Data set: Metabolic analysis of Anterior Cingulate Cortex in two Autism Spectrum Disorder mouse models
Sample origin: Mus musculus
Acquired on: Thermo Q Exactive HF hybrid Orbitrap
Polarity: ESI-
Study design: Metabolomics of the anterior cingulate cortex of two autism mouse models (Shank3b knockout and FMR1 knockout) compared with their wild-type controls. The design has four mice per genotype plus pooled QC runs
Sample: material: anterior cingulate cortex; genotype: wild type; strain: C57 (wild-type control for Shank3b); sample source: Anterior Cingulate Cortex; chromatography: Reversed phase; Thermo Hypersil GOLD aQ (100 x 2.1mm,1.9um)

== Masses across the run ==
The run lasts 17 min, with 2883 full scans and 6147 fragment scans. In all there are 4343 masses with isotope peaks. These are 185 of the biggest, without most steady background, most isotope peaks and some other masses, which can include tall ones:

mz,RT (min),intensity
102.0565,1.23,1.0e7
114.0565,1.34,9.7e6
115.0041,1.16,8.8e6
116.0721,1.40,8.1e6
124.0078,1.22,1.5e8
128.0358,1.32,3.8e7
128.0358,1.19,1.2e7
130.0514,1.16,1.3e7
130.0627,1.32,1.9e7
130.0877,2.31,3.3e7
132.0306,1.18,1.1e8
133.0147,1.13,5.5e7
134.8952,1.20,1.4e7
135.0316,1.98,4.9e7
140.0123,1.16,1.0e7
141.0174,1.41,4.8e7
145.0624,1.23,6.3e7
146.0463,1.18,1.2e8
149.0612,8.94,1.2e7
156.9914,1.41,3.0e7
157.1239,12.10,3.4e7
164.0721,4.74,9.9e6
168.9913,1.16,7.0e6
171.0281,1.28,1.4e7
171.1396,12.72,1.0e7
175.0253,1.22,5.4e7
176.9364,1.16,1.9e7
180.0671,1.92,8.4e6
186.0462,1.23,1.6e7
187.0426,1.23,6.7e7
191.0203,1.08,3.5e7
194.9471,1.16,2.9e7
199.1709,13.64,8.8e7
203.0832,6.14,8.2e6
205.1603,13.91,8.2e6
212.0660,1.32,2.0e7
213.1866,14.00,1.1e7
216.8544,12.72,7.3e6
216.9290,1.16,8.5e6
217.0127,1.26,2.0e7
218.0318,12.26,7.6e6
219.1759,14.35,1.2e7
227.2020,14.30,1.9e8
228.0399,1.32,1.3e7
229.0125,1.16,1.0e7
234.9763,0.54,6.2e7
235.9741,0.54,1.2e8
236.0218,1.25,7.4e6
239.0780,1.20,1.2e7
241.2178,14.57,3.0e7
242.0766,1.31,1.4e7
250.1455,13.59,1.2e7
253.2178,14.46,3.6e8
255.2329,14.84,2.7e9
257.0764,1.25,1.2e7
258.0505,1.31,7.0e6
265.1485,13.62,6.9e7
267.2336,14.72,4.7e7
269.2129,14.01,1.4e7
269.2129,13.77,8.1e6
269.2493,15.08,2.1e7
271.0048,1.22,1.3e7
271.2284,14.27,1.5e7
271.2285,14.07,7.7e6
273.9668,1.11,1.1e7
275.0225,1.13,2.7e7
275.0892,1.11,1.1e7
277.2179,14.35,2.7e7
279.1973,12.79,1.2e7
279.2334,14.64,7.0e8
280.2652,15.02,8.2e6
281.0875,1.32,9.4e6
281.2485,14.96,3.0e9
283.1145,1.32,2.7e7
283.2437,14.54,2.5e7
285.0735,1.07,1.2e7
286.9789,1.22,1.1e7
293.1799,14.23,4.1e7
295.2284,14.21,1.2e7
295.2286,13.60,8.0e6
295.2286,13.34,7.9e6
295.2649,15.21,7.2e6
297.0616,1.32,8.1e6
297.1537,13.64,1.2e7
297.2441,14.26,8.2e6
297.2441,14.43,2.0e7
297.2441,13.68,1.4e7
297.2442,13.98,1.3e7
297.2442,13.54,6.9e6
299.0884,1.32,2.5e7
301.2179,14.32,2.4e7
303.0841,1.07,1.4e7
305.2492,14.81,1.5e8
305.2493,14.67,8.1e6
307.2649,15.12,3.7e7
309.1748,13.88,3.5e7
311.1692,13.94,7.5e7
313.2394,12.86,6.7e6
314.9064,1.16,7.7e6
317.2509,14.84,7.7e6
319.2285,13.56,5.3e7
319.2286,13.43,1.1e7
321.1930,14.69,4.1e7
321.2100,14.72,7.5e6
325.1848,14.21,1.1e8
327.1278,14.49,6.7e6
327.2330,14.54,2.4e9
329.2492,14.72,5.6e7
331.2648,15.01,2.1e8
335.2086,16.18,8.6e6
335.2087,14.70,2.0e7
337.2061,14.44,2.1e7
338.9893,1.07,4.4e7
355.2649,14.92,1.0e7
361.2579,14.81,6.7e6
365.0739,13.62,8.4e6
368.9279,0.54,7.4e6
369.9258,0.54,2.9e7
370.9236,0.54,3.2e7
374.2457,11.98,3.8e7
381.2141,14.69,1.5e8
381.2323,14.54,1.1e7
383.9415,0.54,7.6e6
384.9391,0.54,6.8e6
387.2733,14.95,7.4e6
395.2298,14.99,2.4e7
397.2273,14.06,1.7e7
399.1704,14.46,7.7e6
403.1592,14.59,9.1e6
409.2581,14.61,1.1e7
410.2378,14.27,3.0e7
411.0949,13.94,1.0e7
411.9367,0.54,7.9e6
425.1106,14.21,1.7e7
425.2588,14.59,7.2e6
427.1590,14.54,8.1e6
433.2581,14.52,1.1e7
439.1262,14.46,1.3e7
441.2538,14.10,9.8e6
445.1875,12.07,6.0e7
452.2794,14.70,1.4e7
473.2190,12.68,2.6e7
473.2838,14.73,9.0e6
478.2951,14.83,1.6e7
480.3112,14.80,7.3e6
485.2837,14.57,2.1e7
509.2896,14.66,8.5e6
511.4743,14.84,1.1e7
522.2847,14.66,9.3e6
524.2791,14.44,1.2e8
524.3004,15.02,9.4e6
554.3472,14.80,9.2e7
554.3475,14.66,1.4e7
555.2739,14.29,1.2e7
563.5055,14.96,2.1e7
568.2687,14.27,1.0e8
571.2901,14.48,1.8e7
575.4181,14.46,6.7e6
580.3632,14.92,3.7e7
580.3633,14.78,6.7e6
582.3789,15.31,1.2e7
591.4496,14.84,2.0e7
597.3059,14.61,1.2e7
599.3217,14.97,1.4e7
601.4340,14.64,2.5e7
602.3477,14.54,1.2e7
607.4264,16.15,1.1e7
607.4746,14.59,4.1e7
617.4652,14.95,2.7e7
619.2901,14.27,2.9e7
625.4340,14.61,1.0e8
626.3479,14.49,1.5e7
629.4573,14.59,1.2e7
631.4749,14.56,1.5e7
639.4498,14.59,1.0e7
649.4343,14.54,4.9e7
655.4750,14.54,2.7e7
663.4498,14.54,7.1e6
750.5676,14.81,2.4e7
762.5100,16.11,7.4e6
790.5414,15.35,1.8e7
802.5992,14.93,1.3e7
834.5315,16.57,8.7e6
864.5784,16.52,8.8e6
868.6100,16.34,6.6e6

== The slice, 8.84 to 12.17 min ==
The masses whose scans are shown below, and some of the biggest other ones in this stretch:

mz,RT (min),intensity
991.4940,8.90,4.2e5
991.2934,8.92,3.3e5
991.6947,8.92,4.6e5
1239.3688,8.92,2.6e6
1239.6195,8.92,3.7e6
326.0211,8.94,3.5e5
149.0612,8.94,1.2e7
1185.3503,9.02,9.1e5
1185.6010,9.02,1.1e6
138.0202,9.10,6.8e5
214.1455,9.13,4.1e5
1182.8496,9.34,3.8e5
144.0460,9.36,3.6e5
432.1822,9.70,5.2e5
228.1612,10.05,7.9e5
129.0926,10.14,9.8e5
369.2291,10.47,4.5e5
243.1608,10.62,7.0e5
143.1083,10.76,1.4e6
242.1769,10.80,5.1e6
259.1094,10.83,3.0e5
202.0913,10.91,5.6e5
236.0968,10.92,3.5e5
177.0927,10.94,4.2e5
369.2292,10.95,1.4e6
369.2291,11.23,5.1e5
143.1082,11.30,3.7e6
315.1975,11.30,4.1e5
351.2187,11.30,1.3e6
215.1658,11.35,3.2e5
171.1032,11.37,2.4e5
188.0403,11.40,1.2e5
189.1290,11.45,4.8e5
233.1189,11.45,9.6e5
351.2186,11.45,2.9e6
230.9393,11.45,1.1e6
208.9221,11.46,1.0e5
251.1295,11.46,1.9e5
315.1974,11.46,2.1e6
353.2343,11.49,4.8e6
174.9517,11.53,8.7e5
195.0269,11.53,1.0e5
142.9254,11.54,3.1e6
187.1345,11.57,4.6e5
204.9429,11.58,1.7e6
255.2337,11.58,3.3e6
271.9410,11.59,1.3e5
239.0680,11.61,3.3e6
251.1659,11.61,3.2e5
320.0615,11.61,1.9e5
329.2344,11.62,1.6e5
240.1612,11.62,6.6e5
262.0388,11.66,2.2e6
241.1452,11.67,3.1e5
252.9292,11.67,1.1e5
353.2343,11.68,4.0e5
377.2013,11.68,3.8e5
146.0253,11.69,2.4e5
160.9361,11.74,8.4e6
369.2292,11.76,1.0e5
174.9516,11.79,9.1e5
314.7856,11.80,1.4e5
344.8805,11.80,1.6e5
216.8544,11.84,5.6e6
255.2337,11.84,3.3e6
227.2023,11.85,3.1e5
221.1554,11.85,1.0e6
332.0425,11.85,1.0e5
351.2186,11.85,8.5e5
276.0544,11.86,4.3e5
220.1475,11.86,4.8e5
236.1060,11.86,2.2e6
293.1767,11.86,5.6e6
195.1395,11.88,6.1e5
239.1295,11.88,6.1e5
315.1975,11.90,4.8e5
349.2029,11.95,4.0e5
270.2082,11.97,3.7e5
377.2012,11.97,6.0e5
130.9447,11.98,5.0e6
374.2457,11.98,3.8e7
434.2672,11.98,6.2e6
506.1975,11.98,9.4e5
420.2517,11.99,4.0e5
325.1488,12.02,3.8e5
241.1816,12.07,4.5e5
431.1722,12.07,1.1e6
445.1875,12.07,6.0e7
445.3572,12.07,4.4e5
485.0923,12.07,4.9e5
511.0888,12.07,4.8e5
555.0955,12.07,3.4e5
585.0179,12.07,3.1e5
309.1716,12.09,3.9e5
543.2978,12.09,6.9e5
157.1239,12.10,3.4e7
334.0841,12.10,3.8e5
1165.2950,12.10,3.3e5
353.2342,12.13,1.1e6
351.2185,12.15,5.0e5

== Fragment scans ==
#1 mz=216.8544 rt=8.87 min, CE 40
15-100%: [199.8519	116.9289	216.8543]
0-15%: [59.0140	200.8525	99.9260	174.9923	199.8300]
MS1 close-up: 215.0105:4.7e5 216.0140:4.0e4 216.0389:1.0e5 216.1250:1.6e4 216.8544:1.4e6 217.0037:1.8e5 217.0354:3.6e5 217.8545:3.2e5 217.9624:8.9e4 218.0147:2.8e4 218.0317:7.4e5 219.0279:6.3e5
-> Likely inorganic or metal-containing ion.

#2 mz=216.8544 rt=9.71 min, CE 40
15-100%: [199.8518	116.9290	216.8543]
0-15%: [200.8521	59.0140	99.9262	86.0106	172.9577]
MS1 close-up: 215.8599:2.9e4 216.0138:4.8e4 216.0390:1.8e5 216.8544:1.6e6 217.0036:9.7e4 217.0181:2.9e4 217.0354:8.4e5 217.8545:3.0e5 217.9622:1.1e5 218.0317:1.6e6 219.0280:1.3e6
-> Likely inorganic or metal-containing ion.

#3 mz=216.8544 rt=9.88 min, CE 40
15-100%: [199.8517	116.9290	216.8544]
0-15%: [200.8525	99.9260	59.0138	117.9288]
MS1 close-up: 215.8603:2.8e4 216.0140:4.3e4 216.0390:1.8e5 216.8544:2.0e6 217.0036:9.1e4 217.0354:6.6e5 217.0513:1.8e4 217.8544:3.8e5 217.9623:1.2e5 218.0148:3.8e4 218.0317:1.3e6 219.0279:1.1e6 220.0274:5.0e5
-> Likely inorganic or metal-containing ion.

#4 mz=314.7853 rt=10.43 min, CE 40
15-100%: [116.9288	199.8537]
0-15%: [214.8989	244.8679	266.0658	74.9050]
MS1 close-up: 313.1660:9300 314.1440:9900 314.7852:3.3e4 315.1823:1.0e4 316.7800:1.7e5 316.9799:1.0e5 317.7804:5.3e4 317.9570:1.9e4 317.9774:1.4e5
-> Likely inorganic or metal-containing ion.

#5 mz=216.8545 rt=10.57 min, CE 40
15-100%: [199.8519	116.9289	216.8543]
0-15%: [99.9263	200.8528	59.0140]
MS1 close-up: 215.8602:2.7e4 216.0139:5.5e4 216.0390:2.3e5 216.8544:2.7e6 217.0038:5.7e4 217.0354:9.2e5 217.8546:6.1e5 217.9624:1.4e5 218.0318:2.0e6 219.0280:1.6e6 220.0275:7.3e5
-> Likely inorganic or metal-containing ion.

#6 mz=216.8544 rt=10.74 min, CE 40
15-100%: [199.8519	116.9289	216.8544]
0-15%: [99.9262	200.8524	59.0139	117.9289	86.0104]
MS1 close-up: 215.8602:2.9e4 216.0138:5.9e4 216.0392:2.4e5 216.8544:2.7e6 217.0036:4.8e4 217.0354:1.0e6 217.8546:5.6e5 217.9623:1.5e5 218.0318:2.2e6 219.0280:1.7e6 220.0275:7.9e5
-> Likely inorganic or metal-containing ion.

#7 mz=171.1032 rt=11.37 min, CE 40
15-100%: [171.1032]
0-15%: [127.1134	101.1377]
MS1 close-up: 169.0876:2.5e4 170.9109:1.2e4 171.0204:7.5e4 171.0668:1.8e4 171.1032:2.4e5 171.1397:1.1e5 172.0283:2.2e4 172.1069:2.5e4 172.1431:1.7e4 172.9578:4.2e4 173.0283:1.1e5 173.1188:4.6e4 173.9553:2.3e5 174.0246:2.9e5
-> Composition C9H15O3-; not identified further.
Annotated peaks: 127.1134 C8H15O- loss of CO2; 171.1032 C9H15O3- precursor

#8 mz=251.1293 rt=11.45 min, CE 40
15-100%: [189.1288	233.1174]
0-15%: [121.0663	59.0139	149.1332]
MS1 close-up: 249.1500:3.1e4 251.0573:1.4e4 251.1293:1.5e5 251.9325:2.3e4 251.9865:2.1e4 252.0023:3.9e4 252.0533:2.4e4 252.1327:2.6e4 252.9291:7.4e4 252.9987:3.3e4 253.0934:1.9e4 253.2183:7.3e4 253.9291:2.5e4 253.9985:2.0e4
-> C14H19O4-; most likely C14H20O4 as [M-H]-. No structure assigned.
Annotated peaks: 59.0139 C2H3O2- loss of C12H16O2; 121.0663 C8H9O- loss of C6H10O3; 149.1332 C11H17- loss of C3H2O4; 189.1288 C13H17O- loss of CH2O3

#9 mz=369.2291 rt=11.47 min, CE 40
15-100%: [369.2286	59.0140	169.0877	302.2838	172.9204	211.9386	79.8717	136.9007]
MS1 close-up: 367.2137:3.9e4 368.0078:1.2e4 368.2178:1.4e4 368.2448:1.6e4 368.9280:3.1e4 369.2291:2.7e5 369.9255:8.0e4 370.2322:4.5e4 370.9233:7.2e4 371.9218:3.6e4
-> Composition C20H33O6-; not identified further. A better scan would help confirm this.

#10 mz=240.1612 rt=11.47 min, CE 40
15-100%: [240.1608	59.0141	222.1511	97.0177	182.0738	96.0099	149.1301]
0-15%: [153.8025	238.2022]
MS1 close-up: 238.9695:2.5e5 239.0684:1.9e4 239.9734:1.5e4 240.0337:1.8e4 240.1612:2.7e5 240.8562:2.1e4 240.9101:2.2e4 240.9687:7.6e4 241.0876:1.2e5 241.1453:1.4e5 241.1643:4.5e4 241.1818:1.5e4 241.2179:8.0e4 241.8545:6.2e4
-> Tentative composition C13H22NO3-.
Annotated peaks: 59.0141 C2H3O2- loss of C11H19NO; 96.0099 C4H2NO2- loss of C9H20O; 97.0177 C4H3NO2-•; 222.1511 C13H20NO2- loss of H2O; 240.1608 C13H22NO3- precursor

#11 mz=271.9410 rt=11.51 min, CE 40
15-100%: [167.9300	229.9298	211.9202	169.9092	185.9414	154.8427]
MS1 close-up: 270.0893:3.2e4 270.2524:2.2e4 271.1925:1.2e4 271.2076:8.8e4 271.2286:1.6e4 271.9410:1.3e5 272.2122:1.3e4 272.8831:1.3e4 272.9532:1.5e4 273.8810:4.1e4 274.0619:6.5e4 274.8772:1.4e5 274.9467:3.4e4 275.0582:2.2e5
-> Likely inorganic or metal-containing ion.

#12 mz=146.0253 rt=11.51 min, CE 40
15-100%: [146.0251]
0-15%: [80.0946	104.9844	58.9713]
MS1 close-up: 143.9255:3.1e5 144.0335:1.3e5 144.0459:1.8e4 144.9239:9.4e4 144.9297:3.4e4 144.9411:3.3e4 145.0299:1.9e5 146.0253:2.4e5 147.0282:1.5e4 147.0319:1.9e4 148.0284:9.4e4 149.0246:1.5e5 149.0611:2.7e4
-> Tentative composition C8H4NO2-.

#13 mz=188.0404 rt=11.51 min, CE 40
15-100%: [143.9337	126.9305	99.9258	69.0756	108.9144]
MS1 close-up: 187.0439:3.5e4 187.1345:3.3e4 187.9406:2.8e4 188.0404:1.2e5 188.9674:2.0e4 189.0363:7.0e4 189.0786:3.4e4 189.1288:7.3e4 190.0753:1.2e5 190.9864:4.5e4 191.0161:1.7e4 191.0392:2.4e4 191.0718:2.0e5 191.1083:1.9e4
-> Likely inorganic or metal-containing ion.

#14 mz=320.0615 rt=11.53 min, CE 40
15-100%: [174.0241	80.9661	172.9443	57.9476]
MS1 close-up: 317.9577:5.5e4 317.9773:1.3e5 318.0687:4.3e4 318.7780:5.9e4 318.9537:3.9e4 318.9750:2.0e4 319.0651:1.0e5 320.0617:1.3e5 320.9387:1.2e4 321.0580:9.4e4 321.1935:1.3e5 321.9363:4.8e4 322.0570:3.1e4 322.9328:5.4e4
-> Likely inorganic or metal-containing ion.

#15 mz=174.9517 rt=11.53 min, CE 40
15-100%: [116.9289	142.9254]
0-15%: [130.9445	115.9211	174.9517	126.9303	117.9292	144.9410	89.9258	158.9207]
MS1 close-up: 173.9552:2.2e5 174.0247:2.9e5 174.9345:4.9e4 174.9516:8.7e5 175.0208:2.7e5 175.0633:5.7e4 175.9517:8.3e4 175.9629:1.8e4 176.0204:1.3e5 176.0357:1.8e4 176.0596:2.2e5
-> Likely inorganic or metal-containing ion.

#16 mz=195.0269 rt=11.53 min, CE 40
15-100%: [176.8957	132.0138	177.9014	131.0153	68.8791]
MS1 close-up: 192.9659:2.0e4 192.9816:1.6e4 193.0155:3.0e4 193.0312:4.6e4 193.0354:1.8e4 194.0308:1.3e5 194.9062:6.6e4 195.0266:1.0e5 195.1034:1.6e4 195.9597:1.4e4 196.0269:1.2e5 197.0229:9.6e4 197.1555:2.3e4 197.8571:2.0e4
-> Likely inorganic or metal-containing ion.

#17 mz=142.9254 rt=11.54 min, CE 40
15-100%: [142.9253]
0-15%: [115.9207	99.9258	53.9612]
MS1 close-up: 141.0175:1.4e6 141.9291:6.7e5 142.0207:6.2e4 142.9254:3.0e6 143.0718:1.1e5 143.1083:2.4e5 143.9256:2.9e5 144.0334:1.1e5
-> Tentative composition C3BrN2-. A better scan would help confirm this.

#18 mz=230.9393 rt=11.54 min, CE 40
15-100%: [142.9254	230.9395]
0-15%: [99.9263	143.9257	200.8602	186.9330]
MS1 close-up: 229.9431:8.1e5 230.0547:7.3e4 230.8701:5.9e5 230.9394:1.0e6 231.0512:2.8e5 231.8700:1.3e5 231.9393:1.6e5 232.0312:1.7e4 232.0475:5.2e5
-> Likely inorganic or metal-containing ion.

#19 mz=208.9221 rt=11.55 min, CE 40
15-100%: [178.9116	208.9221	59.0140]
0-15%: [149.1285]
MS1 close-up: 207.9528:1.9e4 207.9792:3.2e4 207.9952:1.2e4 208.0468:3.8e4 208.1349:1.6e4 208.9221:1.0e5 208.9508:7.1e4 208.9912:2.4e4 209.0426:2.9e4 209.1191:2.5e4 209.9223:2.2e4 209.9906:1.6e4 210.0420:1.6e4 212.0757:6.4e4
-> Likely inorganic or metal-containing ion. A better scan would help confirm this. The spectrum may be mixed.

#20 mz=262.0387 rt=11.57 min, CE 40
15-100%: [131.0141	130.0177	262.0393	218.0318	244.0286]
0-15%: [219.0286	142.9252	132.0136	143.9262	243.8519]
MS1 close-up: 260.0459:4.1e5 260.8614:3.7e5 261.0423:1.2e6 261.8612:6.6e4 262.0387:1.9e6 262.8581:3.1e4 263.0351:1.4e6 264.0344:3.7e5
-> Likely metal adduct ion.

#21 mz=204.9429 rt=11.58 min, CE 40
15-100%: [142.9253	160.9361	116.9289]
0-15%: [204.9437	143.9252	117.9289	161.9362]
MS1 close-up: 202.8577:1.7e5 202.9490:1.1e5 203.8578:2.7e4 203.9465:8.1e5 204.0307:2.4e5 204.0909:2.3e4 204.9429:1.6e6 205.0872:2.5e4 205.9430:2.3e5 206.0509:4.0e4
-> Likely inorganic or metal-containing ion.

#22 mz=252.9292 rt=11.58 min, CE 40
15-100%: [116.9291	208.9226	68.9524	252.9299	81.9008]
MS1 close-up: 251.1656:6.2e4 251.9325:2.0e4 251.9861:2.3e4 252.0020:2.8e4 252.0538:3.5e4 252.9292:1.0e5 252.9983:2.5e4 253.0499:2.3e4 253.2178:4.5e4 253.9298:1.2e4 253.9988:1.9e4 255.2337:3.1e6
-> Likely inorganic or metal-containing ion.

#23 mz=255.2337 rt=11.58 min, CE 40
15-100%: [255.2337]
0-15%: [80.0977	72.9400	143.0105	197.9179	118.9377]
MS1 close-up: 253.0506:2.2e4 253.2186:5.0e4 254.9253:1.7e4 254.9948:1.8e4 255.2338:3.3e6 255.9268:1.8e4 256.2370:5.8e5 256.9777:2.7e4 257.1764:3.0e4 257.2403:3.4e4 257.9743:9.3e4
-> Composition C16H31O2-; not identified further.

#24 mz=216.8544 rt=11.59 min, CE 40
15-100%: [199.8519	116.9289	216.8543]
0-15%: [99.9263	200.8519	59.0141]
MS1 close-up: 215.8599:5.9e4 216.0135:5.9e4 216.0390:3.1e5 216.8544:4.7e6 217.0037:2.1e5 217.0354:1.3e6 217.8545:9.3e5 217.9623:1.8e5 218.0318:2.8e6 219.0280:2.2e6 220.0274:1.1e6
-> Likely inorganic or metal-containing ion.

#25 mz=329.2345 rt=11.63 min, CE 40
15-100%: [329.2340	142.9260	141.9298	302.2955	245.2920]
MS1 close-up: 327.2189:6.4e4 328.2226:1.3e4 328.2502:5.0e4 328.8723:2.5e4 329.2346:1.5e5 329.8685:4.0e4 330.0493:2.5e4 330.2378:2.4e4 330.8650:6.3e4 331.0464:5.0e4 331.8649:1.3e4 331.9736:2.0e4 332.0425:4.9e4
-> Tentative composition C18H33O5-.

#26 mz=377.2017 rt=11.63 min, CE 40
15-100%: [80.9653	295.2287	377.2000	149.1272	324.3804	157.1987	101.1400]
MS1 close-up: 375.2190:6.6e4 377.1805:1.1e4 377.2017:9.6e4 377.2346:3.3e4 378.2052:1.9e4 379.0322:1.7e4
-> Tentative composition C18H33O6S-. A better scan would help confirm this.
Annotated peaks: 80.9653 HO3S-; 295.2287 C18H31O3- loss of H2O3S; 377.2000 C18H33O6S- precursor

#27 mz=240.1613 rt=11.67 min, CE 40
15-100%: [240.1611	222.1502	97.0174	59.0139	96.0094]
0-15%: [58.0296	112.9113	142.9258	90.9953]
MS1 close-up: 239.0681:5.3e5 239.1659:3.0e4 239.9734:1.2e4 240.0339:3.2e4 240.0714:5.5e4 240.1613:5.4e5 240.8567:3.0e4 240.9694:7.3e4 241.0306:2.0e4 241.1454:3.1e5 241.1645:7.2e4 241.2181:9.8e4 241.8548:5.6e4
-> C13H22NO3-; most likely C13H23NO3 as [M-H]-. No structure assigned.
Annotated peaks: 58.0296 C2H4NO- loss of C11H18O2; 59.0139 C2H3O2- loss of C11H19NO; 96.0094 C4H2NO2- loss of C9H20O; 97.0174 C4H3NO2-•; 222.1502 C13H20NO2- loss of H2O; 240.1611 C13H22NO3- precursor

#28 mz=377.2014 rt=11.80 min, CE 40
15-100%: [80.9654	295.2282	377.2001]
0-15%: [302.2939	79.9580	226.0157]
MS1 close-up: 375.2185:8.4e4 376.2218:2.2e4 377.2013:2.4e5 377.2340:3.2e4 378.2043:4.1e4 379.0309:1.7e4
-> Composition C18H33O6S-; not identified further.
Annotated peaks: 80.9654 HO3S-; 295.2282 C18H31O3- loss of H2O3S; 377.2001 C18H33O6S- precursor

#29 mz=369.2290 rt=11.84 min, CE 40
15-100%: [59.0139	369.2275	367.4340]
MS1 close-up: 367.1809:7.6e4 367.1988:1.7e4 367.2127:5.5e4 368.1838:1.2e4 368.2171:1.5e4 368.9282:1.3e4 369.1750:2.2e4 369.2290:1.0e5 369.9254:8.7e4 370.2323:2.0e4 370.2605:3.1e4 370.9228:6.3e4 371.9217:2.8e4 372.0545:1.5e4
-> Tentative composition C20H33O6-. A better scan would help confirm this. The spectrum may be mixed.
Structure candidates for C19H32O4 [M+HCOO]-, most likely first: 0.26 1-Acetoxy-2-hydroxy-16-heptadecyn-4-one, C#CCCCCCCCCCCCC(=O)CC(O)COC(C)=O; 0.74 something else
Annotated peaks: 59.0139 C2H3O2-; 369.2275 C20H33O6- precursor

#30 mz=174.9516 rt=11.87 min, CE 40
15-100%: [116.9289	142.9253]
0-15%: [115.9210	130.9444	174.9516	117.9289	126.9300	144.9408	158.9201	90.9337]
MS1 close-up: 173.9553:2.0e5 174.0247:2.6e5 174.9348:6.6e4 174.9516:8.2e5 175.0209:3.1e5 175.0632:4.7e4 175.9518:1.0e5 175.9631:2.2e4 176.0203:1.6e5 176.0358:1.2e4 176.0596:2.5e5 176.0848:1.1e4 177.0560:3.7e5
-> Likely inorganic or metal-containing ion.

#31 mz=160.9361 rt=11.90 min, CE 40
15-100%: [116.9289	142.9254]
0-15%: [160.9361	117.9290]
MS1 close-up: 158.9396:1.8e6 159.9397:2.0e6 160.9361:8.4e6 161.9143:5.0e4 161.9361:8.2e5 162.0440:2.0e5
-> Likely inorganic or metal-containing ion.

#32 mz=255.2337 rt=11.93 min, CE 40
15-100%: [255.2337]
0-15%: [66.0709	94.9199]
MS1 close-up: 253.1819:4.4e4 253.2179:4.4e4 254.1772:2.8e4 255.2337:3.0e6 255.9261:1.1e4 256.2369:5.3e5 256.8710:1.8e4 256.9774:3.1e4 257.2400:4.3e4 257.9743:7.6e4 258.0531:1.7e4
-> Composition C16H31O2-; not identified further. A better scan would help confirm this.

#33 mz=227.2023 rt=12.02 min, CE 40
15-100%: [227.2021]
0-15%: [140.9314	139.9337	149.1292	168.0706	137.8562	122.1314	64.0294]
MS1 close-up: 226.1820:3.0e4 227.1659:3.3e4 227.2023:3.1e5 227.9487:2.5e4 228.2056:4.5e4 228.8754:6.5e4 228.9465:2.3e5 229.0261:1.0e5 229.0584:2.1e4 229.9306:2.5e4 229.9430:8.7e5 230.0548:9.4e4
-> C14H27O2-; most likely C14H28O2 as [M-H]-. No structure assigned.

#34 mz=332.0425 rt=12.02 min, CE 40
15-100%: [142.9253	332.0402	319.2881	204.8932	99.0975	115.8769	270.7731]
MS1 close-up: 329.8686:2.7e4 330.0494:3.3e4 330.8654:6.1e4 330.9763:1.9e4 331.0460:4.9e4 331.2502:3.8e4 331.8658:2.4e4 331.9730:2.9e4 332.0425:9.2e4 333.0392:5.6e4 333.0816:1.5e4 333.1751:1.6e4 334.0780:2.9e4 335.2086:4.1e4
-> Likely inorganic or metal-containing ion.

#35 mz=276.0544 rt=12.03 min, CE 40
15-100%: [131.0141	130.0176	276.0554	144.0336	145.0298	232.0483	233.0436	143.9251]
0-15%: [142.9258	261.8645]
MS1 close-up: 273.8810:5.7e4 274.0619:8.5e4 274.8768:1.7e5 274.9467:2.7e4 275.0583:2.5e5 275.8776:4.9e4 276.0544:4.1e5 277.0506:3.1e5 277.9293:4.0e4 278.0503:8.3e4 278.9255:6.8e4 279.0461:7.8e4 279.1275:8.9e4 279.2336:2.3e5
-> Tentative formulas, best first: C13H11ClN3O2- 0.18.

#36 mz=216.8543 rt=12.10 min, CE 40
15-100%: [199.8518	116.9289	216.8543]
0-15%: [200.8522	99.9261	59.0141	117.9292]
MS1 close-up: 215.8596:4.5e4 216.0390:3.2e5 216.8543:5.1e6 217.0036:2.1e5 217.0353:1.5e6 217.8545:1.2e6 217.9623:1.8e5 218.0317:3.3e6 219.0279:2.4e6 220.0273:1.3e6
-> Likely inorganic or metal-containing ion.

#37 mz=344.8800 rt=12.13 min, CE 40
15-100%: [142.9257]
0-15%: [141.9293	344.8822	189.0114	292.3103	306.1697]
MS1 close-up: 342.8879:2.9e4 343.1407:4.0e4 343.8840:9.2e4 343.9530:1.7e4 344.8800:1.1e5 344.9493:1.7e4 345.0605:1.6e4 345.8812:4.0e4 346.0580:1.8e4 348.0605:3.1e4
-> Likely inorganic or metal-containing ion. A better scan would help confirm this.

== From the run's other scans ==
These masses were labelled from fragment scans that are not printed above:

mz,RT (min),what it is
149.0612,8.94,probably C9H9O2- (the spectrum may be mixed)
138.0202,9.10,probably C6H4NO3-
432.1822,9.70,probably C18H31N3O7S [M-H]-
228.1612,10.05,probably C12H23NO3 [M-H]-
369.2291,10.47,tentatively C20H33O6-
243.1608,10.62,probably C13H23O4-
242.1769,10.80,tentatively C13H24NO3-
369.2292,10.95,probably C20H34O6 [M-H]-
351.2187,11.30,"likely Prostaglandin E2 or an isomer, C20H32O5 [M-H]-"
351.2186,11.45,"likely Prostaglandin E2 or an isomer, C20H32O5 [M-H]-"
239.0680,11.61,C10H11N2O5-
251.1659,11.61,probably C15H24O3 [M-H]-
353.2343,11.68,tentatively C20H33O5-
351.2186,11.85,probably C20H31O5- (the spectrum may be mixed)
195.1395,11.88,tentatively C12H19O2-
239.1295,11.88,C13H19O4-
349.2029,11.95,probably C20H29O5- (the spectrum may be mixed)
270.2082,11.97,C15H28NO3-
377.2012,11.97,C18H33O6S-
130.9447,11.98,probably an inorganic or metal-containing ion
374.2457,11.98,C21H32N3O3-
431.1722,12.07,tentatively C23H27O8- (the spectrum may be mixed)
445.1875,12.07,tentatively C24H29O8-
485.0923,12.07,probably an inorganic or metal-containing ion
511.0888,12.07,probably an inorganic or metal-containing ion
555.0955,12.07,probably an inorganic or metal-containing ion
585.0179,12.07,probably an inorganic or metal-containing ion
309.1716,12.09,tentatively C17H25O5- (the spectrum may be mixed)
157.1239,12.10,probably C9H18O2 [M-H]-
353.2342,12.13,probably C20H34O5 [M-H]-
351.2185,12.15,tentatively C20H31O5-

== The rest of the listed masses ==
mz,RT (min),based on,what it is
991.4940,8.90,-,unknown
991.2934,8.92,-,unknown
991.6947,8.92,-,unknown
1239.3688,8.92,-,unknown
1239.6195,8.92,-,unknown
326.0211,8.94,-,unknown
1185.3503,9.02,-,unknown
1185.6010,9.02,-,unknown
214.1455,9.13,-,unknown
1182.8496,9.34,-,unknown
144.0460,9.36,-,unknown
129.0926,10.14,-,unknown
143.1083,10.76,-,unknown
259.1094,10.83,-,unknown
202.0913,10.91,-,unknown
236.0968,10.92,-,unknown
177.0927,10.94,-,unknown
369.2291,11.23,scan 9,probably C20H33O6-
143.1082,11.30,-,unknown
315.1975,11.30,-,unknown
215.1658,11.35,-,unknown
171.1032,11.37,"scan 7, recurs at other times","C9H15O3- (perhaps background, or a peak's tail)"
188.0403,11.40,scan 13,probably an inorganic or metal-containing ion
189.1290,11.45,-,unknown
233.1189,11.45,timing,probably [M-H-H2O]- of the molecule that gives 251.1295 (C14H20O4)
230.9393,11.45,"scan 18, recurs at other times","probably an inorganic or metal-containing ion (perhaps background, or a peak's tail)"
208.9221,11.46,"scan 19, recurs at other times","probably an inorganic or metal-containing ion (perhaps background, or a peak's tail)"
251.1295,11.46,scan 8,probably C14H20O4 [M-H]-
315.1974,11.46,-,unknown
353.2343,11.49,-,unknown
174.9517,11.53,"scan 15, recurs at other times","probably an inorganic or metal-containing ion (perhaps background, or a peak's tail)"
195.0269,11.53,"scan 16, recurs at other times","probably an inorganic or metal-containing ion (perhaps background, or a peak's tail)"
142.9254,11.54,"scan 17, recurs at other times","tentatively C3BrN2- (perhaps background, or a peak's tail)"
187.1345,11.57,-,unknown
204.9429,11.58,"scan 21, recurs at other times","probably an inorganic or metal-containing ion (perhaps background, or a peak's tail)"
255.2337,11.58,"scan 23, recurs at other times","probably C16H31O2- (perhaps background, or a peak's tail)"
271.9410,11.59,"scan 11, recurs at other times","probably an inorganic or metal-containing ion (perhaps background, or a peak's tail)"
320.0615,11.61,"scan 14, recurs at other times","probably an inorganic or metal-containing ion (perhaps background, or a peak's tail)"
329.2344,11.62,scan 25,tentatively C18H33O5-
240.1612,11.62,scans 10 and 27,probably C13H23NO3 [M-H]-
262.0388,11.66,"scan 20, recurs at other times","probably a metal adduct ion (perhaps background, or a peak's tail)"
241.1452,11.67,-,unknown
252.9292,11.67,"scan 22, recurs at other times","probably an inorganic or metal-containing ion (perhaps background, or a peak's tail)"
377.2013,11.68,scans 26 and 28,tentatively C18H33O6S-
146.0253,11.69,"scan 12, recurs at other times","tentatively C8H4NO2- (perhaps background, or a peak's tail)"
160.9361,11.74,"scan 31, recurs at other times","probably an inorganic or metal-containing ion (perhaps background, or a peak's tail)"
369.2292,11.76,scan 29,tentatively C20H33O6- (the spectrum may be mixed)
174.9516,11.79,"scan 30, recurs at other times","probably an inorganic or metal-containing ion (perhaps background, or a peak's tail)"
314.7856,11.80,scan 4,probably an inorganic or metal-containing ion
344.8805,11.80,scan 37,probably an inorganic or metal-containing ion
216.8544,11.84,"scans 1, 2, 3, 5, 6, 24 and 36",probably an inorganic or metal-containing ion
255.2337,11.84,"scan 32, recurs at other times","probably C16H31O2- (perhaps background, or a peak's tail)"
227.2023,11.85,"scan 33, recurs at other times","probably C14H28O2 [M-H]- (perhaps background, or a peak's tail)"
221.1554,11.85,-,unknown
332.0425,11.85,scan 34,probably an inorganic or metal-containing ion
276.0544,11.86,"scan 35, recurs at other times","unknown (perhaps background, or a peak's tail)"
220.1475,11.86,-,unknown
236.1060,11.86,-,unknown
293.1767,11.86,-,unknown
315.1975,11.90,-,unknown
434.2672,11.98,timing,probably [M+CH3COO]- of the molecule that gives 374.2457 (C21H33N3O3)
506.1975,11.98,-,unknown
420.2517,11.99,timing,probably [M+HCOO]- of the molecule that gives 374.2457 (C21H33N3O3)
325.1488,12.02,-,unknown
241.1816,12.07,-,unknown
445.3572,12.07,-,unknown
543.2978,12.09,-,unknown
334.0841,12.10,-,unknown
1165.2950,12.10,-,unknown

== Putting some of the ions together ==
- At 11.46 min, 2 masses probably come from one molecule, C14H20O4: 251.1295 [M-H]- and 233.1189 [M-H-H2O]-.
- At 11.98 min, 3 masses probably come from one molecule, C21H33N3O3: 374.2457 [M-H]-, 420.2517 [M+HCOO]- and 434.2672 [M+CH3COO]-.